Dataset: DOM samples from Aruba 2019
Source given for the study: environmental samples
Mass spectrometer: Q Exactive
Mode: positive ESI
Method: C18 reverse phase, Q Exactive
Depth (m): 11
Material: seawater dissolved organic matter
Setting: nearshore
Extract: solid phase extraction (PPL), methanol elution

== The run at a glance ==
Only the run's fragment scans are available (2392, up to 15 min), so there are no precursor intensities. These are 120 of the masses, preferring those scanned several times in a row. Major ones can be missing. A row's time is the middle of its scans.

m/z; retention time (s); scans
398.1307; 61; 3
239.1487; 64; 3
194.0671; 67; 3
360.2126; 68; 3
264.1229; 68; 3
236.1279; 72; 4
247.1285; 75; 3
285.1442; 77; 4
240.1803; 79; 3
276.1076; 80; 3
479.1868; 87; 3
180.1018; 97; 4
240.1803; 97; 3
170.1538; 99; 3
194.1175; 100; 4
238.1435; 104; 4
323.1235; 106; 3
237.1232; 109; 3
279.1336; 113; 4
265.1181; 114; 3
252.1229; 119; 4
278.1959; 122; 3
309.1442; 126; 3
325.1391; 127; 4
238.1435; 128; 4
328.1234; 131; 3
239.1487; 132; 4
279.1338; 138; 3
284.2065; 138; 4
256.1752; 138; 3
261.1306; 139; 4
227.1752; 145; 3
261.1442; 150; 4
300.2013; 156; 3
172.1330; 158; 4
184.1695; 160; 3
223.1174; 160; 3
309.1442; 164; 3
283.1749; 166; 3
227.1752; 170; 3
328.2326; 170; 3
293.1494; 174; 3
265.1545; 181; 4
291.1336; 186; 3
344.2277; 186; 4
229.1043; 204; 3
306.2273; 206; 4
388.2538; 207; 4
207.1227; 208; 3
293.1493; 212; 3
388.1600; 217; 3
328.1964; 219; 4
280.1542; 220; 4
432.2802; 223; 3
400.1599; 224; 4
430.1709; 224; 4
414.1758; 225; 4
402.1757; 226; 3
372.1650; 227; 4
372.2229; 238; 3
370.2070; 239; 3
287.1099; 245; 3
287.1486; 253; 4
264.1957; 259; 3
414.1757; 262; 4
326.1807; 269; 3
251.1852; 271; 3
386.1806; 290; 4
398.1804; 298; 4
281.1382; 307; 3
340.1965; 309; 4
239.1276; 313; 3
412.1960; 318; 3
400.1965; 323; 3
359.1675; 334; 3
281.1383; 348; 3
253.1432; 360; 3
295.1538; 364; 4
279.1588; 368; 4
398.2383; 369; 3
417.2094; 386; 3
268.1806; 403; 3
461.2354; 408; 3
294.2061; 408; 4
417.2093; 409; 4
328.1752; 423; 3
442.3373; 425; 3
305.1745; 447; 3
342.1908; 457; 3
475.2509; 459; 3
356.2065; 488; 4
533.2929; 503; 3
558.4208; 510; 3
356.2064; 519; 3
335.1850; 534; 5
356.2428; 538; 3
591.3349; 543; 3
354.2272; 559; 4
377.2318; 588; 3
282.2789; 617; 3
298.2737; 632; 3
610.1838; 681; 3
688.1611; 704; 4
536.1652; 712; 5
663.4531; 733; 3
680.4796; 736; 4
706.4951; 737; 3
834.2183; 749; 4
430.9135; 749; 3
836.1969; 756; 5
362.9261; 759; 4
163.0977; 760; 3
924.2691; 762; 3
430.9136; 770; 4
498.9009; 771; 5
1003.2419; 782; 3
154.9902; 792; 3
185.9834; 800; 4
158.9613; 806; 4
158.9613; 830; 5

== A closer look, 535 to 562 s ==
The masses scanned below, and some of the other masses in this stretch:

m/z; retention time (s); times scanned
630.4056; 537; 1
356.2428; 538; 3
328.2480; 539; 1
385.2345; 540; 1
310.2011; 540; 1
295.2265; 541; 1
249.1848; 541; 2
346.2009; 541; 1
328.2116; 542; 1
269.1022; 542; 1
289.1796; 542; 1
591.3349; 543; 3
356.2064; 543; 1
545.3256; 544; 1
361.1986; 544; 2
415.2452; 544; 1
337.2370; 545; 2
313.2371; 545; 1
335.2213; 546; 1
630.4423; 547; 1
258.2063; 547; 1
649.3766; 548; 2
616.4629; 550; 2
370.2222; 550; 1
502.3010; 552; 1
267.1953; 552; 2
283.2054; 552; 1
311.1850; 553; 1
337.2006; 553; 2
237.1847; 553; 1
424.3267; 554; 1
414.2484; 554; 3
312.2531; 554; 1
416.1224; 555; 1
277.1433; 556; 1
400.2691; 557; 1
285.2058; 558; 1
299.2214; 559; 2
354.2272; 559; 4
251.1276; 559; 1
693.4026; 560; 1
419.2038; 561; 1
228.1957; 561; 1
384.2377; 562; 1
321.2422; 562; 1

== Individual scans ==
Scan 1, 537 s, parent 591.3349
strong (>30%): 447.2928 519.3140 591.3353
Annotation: Ion formula probably C27H52NaO12+. Estimated probability 0.68.
Annotated peaks: 591.3353: C27H52NaO12+ (precursor); 519.3140: C24H48NaO10+; 447.2928: C21H44NaO8+

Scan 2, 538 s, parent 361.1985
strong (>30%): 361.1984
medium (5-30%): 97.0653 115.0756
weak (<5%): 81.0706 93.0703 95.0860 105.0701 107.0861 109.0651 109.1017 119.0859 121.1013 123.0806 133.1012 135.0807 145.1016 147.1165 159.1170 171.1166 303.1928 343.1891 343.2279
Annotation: C19H30NaO5+; most likely C19H30O5 as [M+Na]+. No structure assigned. Another ion of the same compound would help confirm this. Estimated probability 0.87.
Annotated peaks: 361.1984: C19H30NaO5+ (precursor); 343.1891: C19H28NaO4+; 303.1928: C17H28NaO3+; 171.1166: C13H15+; 159.1170: C12H15+; 147.1165: C11H15+; 145.1016: C11H13+; 135.0807: C9H11O+; 133.1012: C10H13+; 123.0806: C8H11O+; 121.1013: C9H13+; 119.0859: C9H11+; 115.0756: C6H11O2+; 109.1017: C8H13+; 109.0651: C7H9O+; 107.0861: C8H11+; 105.0701: C8H9+; 97.0653: C6H9O+; 95.0860: C7H11+; 93.0703: C7H9+; 81.0706: C6H9+

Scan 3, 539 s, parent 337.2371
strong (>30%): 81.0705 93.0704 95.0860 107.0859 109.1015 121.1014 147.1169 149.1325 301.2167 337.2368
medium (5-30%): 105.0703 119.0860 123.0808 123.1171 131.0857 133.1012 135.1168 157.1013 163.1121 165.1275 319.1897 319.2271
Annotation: Ion formula C20H33O4+; adduct and structure open. Estimated probability 1.00.
Annotated peaks: 337.2368: C20H33O4+ (precursor); 319.2271: C20H31O3+; 301.2167: C20H29O2+; 165.1275: C11H17O+; 163.1121: C11H15O+; 157.1013: C12H13+; 149.1325: C11H17+; 147.1169: C11H15+; 135.1168: C10H15+; 133.1012: C10H13+; 131.0857: C10H11+; 123.1171: C9H15+; 123.0808: C8H11O+; 121.1014: C9H13+; 119.0860: C9H11+; 109.1015: C8H13+; 107.0859: C8H11+; 105.0703: C8H9+; 95.0860: C7H11+; 93.0704: C7H9+; 81.0705: C6H9+

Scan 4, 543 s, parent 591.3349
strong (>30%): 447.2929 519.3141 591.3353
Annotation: Ion formula probably C27H52NaO12+. Estimated probability 0.68.
Annotated peaks: 591.3353: C27H52NaO12+ (precursor); 519.3141: C24H48NaO10+; 447.2929: C21H44NaO8+

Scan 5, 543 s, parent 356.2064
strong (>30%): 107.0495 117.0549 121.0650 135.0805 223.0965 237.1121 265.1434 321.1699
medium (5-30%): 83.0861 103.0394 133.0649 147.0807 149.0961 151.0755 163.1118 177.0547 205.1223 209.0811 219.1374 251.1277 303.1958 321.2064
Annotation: C18H30NO6+; most likely C18H26O6 as [M+NH4]+. No structure assigned. Estimated probability 0.92.
Annotated peaks: 321.1699: C18H25O5+; 265.1434: C15H21O4+; 251.1277: C14H19O4+; 237.1121: C13H17O4+; 223.0965: C12H15O4+; 219.1374: C14H19O2+; 209.0811: C11H13O4+; 205.1223: C13H17O2+; 177.0547: C10H9O3+; 163.1118: C11H15O+; 151.0755: C9H11O2+; 149.0961: C10H13O+; 147.0807: C10H11O+; 135.0805: C9H11O+; 133.0649: C9H9O+; 121.0650: C8H9O+; 117.0549: C5H9O3+; 107.0495: C7H7O+; 103.0394: C4H7O3+; 83.0861: C6H11+

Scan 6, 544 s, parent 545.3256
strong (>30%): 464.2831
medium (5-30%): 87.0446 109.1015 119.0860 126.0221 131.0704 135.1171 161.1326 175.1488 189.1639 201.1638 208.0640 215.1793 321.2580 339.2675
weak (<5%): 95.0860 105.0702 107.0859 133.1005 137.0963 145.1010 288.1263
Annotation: C27H49N2O7S+; most likely C27H45NO7S as [M+NH4]+. No structure assigned. Estimated probability 0.95. Likely class: Steroids and steroid derivatives.
Structure candidates for C27H45NO7S [M+NH4]+, most likely first: CC(CCC(=O)NCCS(=O)(=O)O)C1CCC2C3C(O)CC4CC(OC=O)CCC4(C)C3CCC12C (in silico), p=0.09; CC(CCC(=O)NCCS(=O)(=O)O)C1CCC2C3C(OC=O)CC4CC(O)CCC4(C)C3CCC12C (in silico), p=0.06; something else, p=0.85
Annotated peaks: 464.2831: C26H42NO4S+; 288.1263: C13H22NO4S+; 215.1793: C16H23+; 208.0640: C7H14NO4S+; 201.1638: C15H21+; 189.1639: C14H21+; 175.1488: C13H19+; 161.1326: C12H17+; 145.1010: C11H13+; 137.0963: C9H13O+; 135.1171: C10H15+; 133.1005: C10H13+; 131.0704: C6H11O3+; 126.0221: C2H8NO3S+; 119.0860: C9H11+; 109.1015: C8H13+; 107.0859: C8H11+; 105.0702: C8H9+; 95.0860: C7H11+; 87.0446: C4H7O2+

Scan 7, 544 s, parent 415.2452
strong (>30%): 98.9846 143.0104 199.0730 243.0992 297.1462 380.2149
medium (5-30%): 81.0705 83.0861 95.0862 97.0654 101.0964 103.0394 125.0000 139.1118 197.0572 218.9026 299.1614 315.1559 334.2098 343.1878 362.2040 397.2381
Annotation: [M+H]+ of C18H39O8P; best candidate, uncertain: bis(2-butoxyethyl) 2-(3-hydroxybutoxy)ethyl phosphate, CCCCOCCOP(=O)(OCCOCCCC)OCCOCCC(C)O. Estimated probability 0.56. Likely class: Organic phosphoric acids and derivatives.
Structure candidates for C18H39O8P [M+H]+, most likely first: bis(2-butoxyethyl) 2-(3-hydroxybutoxy)ethyl phosphate, CCCCOCCOP(=O)(OCCOCCCC)OCCOCCC(C)O, p=0.56; bis(2-butoxyethyl) 2-(4-hydroxybutoxy)ethyl phosphate, CCCCOCCOP(=O)(OCCOCCCC)OCCOCCCCO, p=0.10; bis(2-butoxyethyl) 2-(1-hydroxybutoxy)ethyl phosphate, CCCCOCCOP(=O)(OCCOCCCC)OCCOC(O)CCC, p=0.05; bis(2-butoxyethyl) 2-(2-hydroxybutoxy)ethyl phosphate, CCCCOCCOP(=O)(OCCOCCCC)OCCOCC(O)CC (in silico), p=0.04; something else, p=0.25
Annotated peaks: 343.1878: C14H32O7P+; 299.1614: C12H28O6P+; 297.1462: C12H26O6P+; 243.0992: C8H20O6P+; 199.0730: C6H16O5P+; 197.0572: C6H14O5P+; 143.0104: C2H8O5P+; 139.1118: C9H15O+; 125.0000: C2H6O4P+; 103.0394: C4H7O3+; 101.0964: C6H13O+; 98.9846: H4O4P+; 97.0654: C6H9O+; 95.0862: C7H11+; 83.0861: C6H11+; 81.0705: C6H9+

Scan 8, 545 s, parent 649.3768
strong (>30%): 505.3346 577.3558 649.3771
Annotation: Ion formula probably C30H58NaO13+. Estimated probability 0.56.
Annotated peaks: 649.3771: C30H58NaO13+ (precursor); 577.3558: C27H54NaO11+; 505.3346: C24H50NaO9+

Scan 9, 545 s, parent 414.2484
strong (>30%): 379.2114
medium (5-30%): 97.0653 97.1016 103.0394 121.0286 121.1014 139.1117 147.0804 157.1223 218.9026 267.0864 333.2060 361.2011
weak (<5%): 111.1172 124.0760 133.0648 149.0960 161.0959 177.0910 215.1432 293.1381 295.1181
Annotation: C21H36NO7+; most likely C21H32O7 as [M+NH4]+. No structure assigned. Estimated probability 0.97.
Annotated peaks: 379.2114: C21H31O6+; 361.2011: C21H29O5+; 333.2060: C20H29O4+; 215.1432: C15H19O+; 157.1223: C9H17O2+; 149.0960: C10H13O+; 147.0804: C10H11O+; 139.1117: C9H15O+; 133.0648: C9H9O+; 121.1014: C9H13+; 121.0286: C7H5O2+; 111.1172: C8H15+; 103.0394: C4H7O3+; 97.1016: C7H13+; 97.0653: C6H9O+

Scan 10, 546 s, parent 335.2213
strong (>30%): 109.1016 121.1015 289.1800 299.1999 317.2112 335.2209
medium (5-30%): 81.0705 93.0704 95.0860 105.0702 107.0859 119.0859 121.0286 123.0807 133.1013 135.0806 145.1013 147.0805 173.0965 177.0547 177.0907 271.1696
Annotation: C20H31O4+; most likely C20H30O4 as [M+H]+. No structure assigned. Estimated probability 0.84.
Annotated peaks: 335.2209: C20H31O4+ (precursor); 317.2112: C20H29O3+; 289.1800: C18H25O3+; 271.1696: C18H23O2+; 177.0907: C11H13O2+; 177.0547: C10H9O3+; 173.0965: C12H13O+; 147.0805: C10H11O+; 145.1013: C11H13+; 135.0806: C9H11O+; 133.1013: C10H13+; 123.0807: C8H11O+; 121.1015: C9H13+; 121.0286: C7H5O2+; 119.0859: C9H11+; 109.1016: C8H13+; 107.0859: C8H11+; 105.0702: C8H9+; 95.0860: C7H11+; 93.0704: C7H9+; 81.0705: C6H9+

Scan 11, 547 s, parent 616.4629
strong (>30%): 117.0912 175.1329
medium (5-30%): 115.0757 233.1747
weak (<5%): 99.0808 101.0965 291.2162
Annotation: PPG (10), CC(O)COC(C)COC(C)COC(C)COC(C)COC(C)COC(C)COC(C)COC(C)COC(C)CO or a close isomer (C30H62O11, [M+NH4]+). Estimated probability 0.95. Likely class: Organooxygen compounds.
Structure candidates for C30H62O11 [M+NH4]+, most likely first: PPG (10), CC(O)COC(C)COC(C)COC(C)COC(C)COC(C)COC(C)COC(C)COC(C)COC(C)CO, p=0.48; CC(O)COC(C)COC(C)COC(C)COC(C)COCC(C)OCC(C)OCC(C)OCC(C)OCC(C)O, p=0.10; something else, p=0.42
Annotated peaks: 233.1747: C12H25O4+; 175.1329: C9H19O3+; 117.0912: C6H13O2+; 115.0757: C6H11O2+; 99.0808: C6H11O+

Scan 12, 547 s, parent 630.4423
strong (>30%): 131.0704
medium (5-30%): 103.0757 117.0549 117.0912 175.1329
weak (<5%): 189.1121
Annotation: C30H64NO12+; most likely C30H60O12 as [M+NH4]+. No structure assigned. Estimated probability 0.96.
Structure candidates for C30H60O12 [M+NH4]+, most likely first: CC(O)COC(C)COC(C)COC(C)COC(C)COC(C)COC(C)COC(C)COC(C)COC(C)C(=O)O (in silico), p=0.09; CC(O)COC(C)COC(C)COC(C)COC(C)COC(C)COC(C)COC(C)COC(C)COCCC(=O)O, p=0.06; something else, p=0.85
Annotated peaks: 189.1121: C9H17O4+; 175.1329: C9H19O3+; 131.0704: C6H11O3+; 117.0912: C6H13O2+; 117.0549: C5H9O3+; 103.0757: C5H11O2+

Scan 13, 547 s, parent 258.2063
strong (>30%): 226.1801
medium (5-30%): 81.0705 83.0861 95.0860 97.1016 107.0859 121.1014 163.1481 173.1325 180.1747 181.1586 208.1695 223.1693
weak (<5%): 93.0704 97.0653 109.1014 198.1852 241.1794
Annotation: Ion formula C14H28NO3+; adduct and structure open. Estimated probability 1.00. Likely class: Fatty Acyls.
Annotated peaks: 226.1801: C13H24NO2+; 223.1693: C14H23O2+; 208.1695: C13H22NO+; 181.1586: C12H21O+; 180.1747: C12H22N+; 173.1325: C13H17+; 163.1481: C12H19+; 121.1014: C9H13+; 107.0859: C8H11+; 97.1016: C7H13+; 95.0860: C7H11+; 93.0704: C7H9+; 83.0861: C6H11+; 81.0705: C6H9+

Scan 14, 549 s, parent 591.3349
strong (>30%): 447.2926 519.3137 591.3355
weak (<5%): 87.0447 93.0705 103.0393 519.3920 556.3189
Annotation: Ion formula probably C27H52NaO12+. Estimated probability 0.68.
Annotated peaks: 591.3355: C27H52NaO12+ (precursor); 519.3137: C24H48NaO10+; 447.2926: C21H44NaO8+; 103.0393: C4H7O3+; 87.0447: C4H7O2+

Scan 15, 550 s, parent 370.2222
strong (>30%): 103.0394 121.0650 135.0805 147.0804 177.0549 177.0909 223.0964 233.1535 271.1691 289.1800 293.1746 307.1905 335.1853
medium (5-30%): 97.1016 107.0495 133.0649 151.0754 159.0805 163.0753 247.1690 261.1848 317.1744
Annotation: Ion formula C19H32NO6+; adduct and structure open. Estimated probability 0.99.
Annotated peaks: 335.1853: C19H27O5+; 317.1744: C19H25O4+; 307.1905: C18H27O4+; 293.1746: C17H25O4+; 289.1800: C18H25O3+; 271.1691: C18H23O2+; 261.1848: C17H25O2+; 247.1690: C16H23O2+; 233.1535: C15H21O2+; 223.0964: C12H15O4+; 177.0909: C11H13O2+; 177.0549: C10H9O3+; 163.0753: C10H11O2+; 159.0805: C11H11O+; 151.0754: C9H11O2+; 147.0804: C10H11O+; 135.0805: C9H11O+; 133.0649: C9H9O+; 121.0650: C8H9O+; 107.0495: C7H7O+; 103.0394: C4H7O3+; 97.1016: C7H13+

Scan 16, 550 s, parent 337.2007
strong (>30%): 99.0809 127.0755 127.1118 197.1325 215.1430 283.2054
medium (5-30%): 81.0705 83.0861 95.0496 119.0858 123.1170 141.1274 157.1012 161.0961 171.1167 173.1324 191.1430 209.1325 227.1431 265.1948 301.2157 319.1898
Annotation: C19H29O5+; most likely C19H28O5 as [M+H]+. No structure assigned. Estimated probability 0.84.
Annotated peaks: 227.1431: C16H19O+; 215.1430: C15H19O+; 209.1325: C16H17+; 191.1430: C13H19O+; 173.1324: C13H17+; 171.1167: C13H15+; 161.0961: C11H13O+; 157.1012: C12H13+; 141.1274: C9H17O+; 127.1118: C8H15O+; 127.0755: C7H11O2+; 123.1170: C9H15+; 119.0858: C9H11+; 99.0809: C6H11O+; 95.0496: C6H7O+; 83.0861: C6H11+; 81.0705: C6H9+

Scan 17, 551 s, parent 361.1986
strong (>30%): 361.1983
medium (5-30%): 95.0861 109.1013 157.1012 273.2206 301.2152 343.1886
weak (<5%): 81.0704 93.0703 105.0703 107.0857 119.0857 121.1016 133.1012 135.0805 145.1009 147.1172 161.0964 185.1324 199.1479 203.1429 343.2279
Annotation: Ion formula probably C19H30NaO5+. Estimated probability 0.63.
Annotated peaks: 361.1983: C19H30NaO5+ (precursor); 343.1886: C19H28NaO4+; 203.1429: C14H19O+; 199.1479: C15H19+; 185.1324: C14H17+; 161.0964: C11H13O+; 157.1012: C12H13+; 147.1172: C11H15+; 145.1009: C11H13+; 135.0805: C9H11O+; 133.1012: C10H13+; 121.1016: C9H13+; 119.0857: C9H11+; 109.1013: C8H13+; 107.0857: C8H11+; 105.0703: C8H9+; 95.0861: C7H11+; 93.0703: C7H9+; 81.0704: C6H9+

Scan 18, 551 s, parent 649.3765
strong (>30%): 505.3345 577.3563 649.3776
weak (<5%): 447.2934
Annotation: Ion formula probably C30H58NaO13+. Estimated probability 0.56.
Annotated peaks: 649.3776: C30H58NaO13+ (precursor); 577.3563: C27H54NaO11+; 505.3345: C24H50NaO9+; 447.2934: C21H44NaO8+

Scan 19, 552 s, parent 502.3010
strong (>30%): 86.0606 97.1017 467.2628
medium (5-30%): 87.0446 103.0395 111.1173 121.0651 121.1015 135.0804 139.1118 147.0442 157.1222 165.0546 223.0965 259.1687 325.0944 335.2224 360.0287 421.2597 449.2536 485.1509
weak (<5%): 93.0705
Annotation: Ion formula C25H44NO9+; adduct and structure open. Estimated probability 0.95.
Annotated peaks: 449.2536: C25H37O7+; 421.2597: C24H37O6+; 335.2224: C20H31O4+; 259.1687: C17H23O2+; 223.0965: C12H15O4+; 165.0546: C9H9O3+; 157.1222: C9H17O2+; 147.0442: C9H7O2+; 139.1118: C9H15O+; 135.0804: C9H11O+; 121.1015: C9H13+; 121.0651: C8H9O+; 111.1173: C8H15+; 103.0395: C4H7O3+; 97.1017: C7H13+; 93.0705: C7H9+; 87.0446: C4H7O2+

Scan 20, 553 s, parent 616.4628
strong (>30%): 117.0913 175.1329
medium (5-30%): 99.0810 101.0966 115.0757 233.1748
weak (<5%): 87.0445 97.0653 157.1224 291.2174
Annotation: PPG (10), CC(O)COC(C)COC(C)COC(C)COC(C)COC(C)COC(C)COC(C)COC(C)COC(C)CO or a close isomer (C30H62O11, [M+NH4]+). Estimated probability 0.95. Likely class: Organooxygen compounds.
Structure candidates for C30H62O11 [M+NH4]+, most likely first: PPG (10), CC(O)COC(C)COC(C)COC(C)COC(C)COC(C)COC(C)COC(C)COC(C)COC(C)CO, p=0.48; CC(O)COC(C)COC(C)COC(C)COC(C)COCC(C)OCC(C)OCC(C)OCC(C)OCC(C)O, p=0.10; something else, p=0.42
Annotated peaks: 291.2174: C15H31O5+; 233.1748: C12H25O4+; 175.1329: C9H19O3+; 117.0913: C6H13O2+; 115.0757: C6H11O2+; 101.0966: C6H13O+; 99.0810: C6H11O+; 97.0653: C6H9O+; 87.0445: C4H7O2+

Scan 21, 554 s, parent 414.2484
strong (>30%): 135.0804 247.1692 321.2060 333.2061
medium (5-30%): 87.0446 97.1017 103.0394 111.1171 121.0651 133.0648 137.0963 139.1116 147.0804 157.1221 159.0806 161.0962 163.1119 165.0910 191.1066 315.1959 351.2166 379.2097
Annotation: Ion formula probably C21H36NO7+. Estimated probability 0.82.
Annotated peaks: 351.2166: C20H31O5+; 333.2061: C20H29O4+; 321.2060: C19H29O4+; 315.1959: C20H27O3+; 247.1692: C16H23O2+; 191.1066: C12H15O2+; 165.0910: C10H13O2+; 163.1119: C11H15O+; 161.0962: C11H13O+; 159.0806: C11H11O+; 157.1221: C9H17O2+; 147.0804: C10H11O+; 139.1116: C9H15O+; 137.0963: C9H13O+; 135.0804: C9H11O+; 133.0648: C9H9O+; 121.0651: C8H9O+; 111.1171: C8H15+; 103.0394: C4H7O3+; 97.1017: C7H13+; 87.0446: C4H7O2+

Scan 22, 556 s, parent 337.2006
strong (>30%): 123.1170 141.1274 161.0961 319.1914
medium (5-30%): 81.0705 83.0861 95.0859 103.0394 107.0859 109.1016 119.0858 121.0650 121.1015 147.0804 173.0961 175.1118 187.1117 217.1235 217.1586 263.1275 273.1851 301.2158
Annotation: Ion formula C19H29O5+; adduct and structure open. Estimated probability 0.98.
Annotated peaks: 319.1914: C19H27O4+; 273.1851: C18H25O2+; 263.1275: C15H19O4+; 217.1586: C15H21O+; 217.1235: C14H17O2+; 187.1117: C13H15O+; 175.1118: C12H15O+; 173.0961: C12H13O+; 161.0961: C11H13O+; 147.0804: C10H11O+; 141.1274: C9H17O+; 123.1170: C9H15+; 121.1015: C9H13+; 121.0650: C8H9O+; 119.0858: C9H11+; 109.1016: C8H13+; 107.0859: C8H11+; 103.0394: C4H7O3+; 95.0859: C7H11+; 83.0861: C6H11+; 81.0705: C6H9+

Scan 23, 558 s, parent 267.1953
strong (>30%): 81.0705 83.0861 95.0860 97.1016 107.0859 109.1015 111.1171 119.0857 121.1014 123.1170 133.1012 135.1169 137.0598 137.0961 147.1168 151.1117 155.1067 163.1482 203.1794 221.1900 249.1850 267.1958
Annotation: Ion formula C16H27O3+; adduct and structure open. Estimated probability 0.99.
Annotated peaks: 267.1958: C16H27O3+ (precursor); 249.1850: C16H25O2+; 221.1900: C15H25O+; 203.1794: C15H23+; 163.1482: C12H19+; 155.1067: C9H15O2+; 151.1117: C10H15O+; 147.1168: C11H15+; 137.0961: C9H13O+; 137.0598: C8H9O2+; 135.1169: C10H15+; 133.1012: C10H13+; 123.1170: C9H15+; 121.1014: C9H13+; 119.0857: C9H11+; 111.1171: C8H15+; 109.1015: C8H13+; 107.0859: C8H11+; 97.1016: C7H13+; 95.0860: C7H11+; 83.0861: C6H11+; 81.0705: C6H9+

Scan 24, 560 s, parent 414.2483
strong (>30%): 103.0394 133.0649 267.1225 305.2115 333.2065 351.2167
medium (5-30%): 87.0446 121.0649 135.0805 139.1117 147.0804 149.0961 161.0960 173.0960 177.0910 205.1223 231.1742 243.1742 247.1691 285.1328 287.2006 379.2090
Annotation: Ion formula probably C21H36NO7+. Estimated probability 0.74.
Annotated peaks: 351.2167: C20H31O5+; 333.2065: C20H29O4+; 305.2115: C19H29O3+; 287.2006: C19H27O2+; 285.1328: C14H21O6+; 267.1225: C14H19O5+; 247.1691: C16H23O2+; 231.1742: C16H23O+; 205.1223: C13H17O2+; 177.0910: C11H13O2+; 173.0960: C12H13O+; 161.0960: C11H13O+; 149.0961: C10H13O+; 147.0804: C10H11O+; 139.1117: C9H15O+; 135.0805: C9H11O+; 133.0649: C9H9O+; 121.0649: C8H9O+; 103.0394: C4H7O3+; 87.0446: C4H7O2+

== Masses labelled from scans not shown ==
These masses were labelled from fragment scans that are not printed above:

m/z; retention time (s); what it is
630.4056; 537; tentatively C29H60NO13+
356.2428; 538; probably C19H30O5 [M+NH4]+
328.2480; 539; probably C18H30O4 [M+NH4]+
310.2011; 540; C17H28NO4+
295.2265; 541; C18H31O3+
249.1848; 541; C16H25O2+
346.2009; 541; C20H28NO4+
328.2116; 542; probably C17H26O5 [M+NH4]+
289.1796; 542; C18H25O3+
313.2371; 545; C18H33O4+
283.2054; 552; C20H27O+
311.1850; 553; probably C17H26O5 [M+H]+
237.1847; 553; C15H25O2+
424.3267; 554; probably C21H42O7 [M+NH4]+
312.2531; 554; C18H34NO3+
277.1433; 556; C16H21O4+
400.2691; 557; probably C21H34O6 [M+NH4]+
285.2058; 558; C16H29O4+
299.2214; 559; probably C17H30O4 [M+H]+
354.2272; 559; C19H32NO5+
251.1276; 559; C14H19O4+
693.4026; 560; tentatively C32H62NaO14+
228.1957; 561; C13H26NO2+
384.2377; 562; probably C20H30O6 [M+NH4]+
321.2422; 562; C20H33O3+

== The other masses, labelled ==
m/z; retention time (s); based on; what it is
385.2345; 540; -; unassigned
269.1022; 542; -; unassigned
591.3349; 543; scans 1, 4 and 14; tentatively C27H52NaO12+
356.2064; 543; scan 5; probably C18H26O6 [M+NH4]+
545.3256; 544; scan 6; probably C27H45NO7S [M+NH4]+
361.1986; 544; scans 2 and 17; probably C19H30O5 [M+Na]+
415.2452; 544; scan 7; tentatively bis(2-butoxyethyl) 2-(3-hydroxybutoxy)ethyl phosphate, C18H39O8P [M+H]+, usually a lab contaminant
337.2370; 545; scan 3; C20H33O4+
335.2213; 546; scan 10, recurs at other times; probably C20H30O4 [M+H]+ (perhaps background, or a peak's tail)
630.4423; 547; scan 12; probably C30H60O12 [M+NH4]+
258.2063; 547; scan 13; C14H28NO3+
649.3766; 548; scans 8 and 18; tentatively C30H58NaO13+
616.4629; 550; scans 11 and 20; PPG (10) or an isomer, C30H62O11 [M+NH4]+, usually a lab contaminant
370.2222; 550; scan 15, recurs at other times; C19H32NO6+ (perhaps background, or a peak's tail)
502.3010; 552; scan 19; C25H44NO9+
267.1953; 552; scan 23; C16H27O3+
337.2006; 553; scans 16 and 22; probably C19H28O5 [M+H]+
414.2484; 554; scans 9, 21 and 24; probably C21H32O7 [M+NH4]+
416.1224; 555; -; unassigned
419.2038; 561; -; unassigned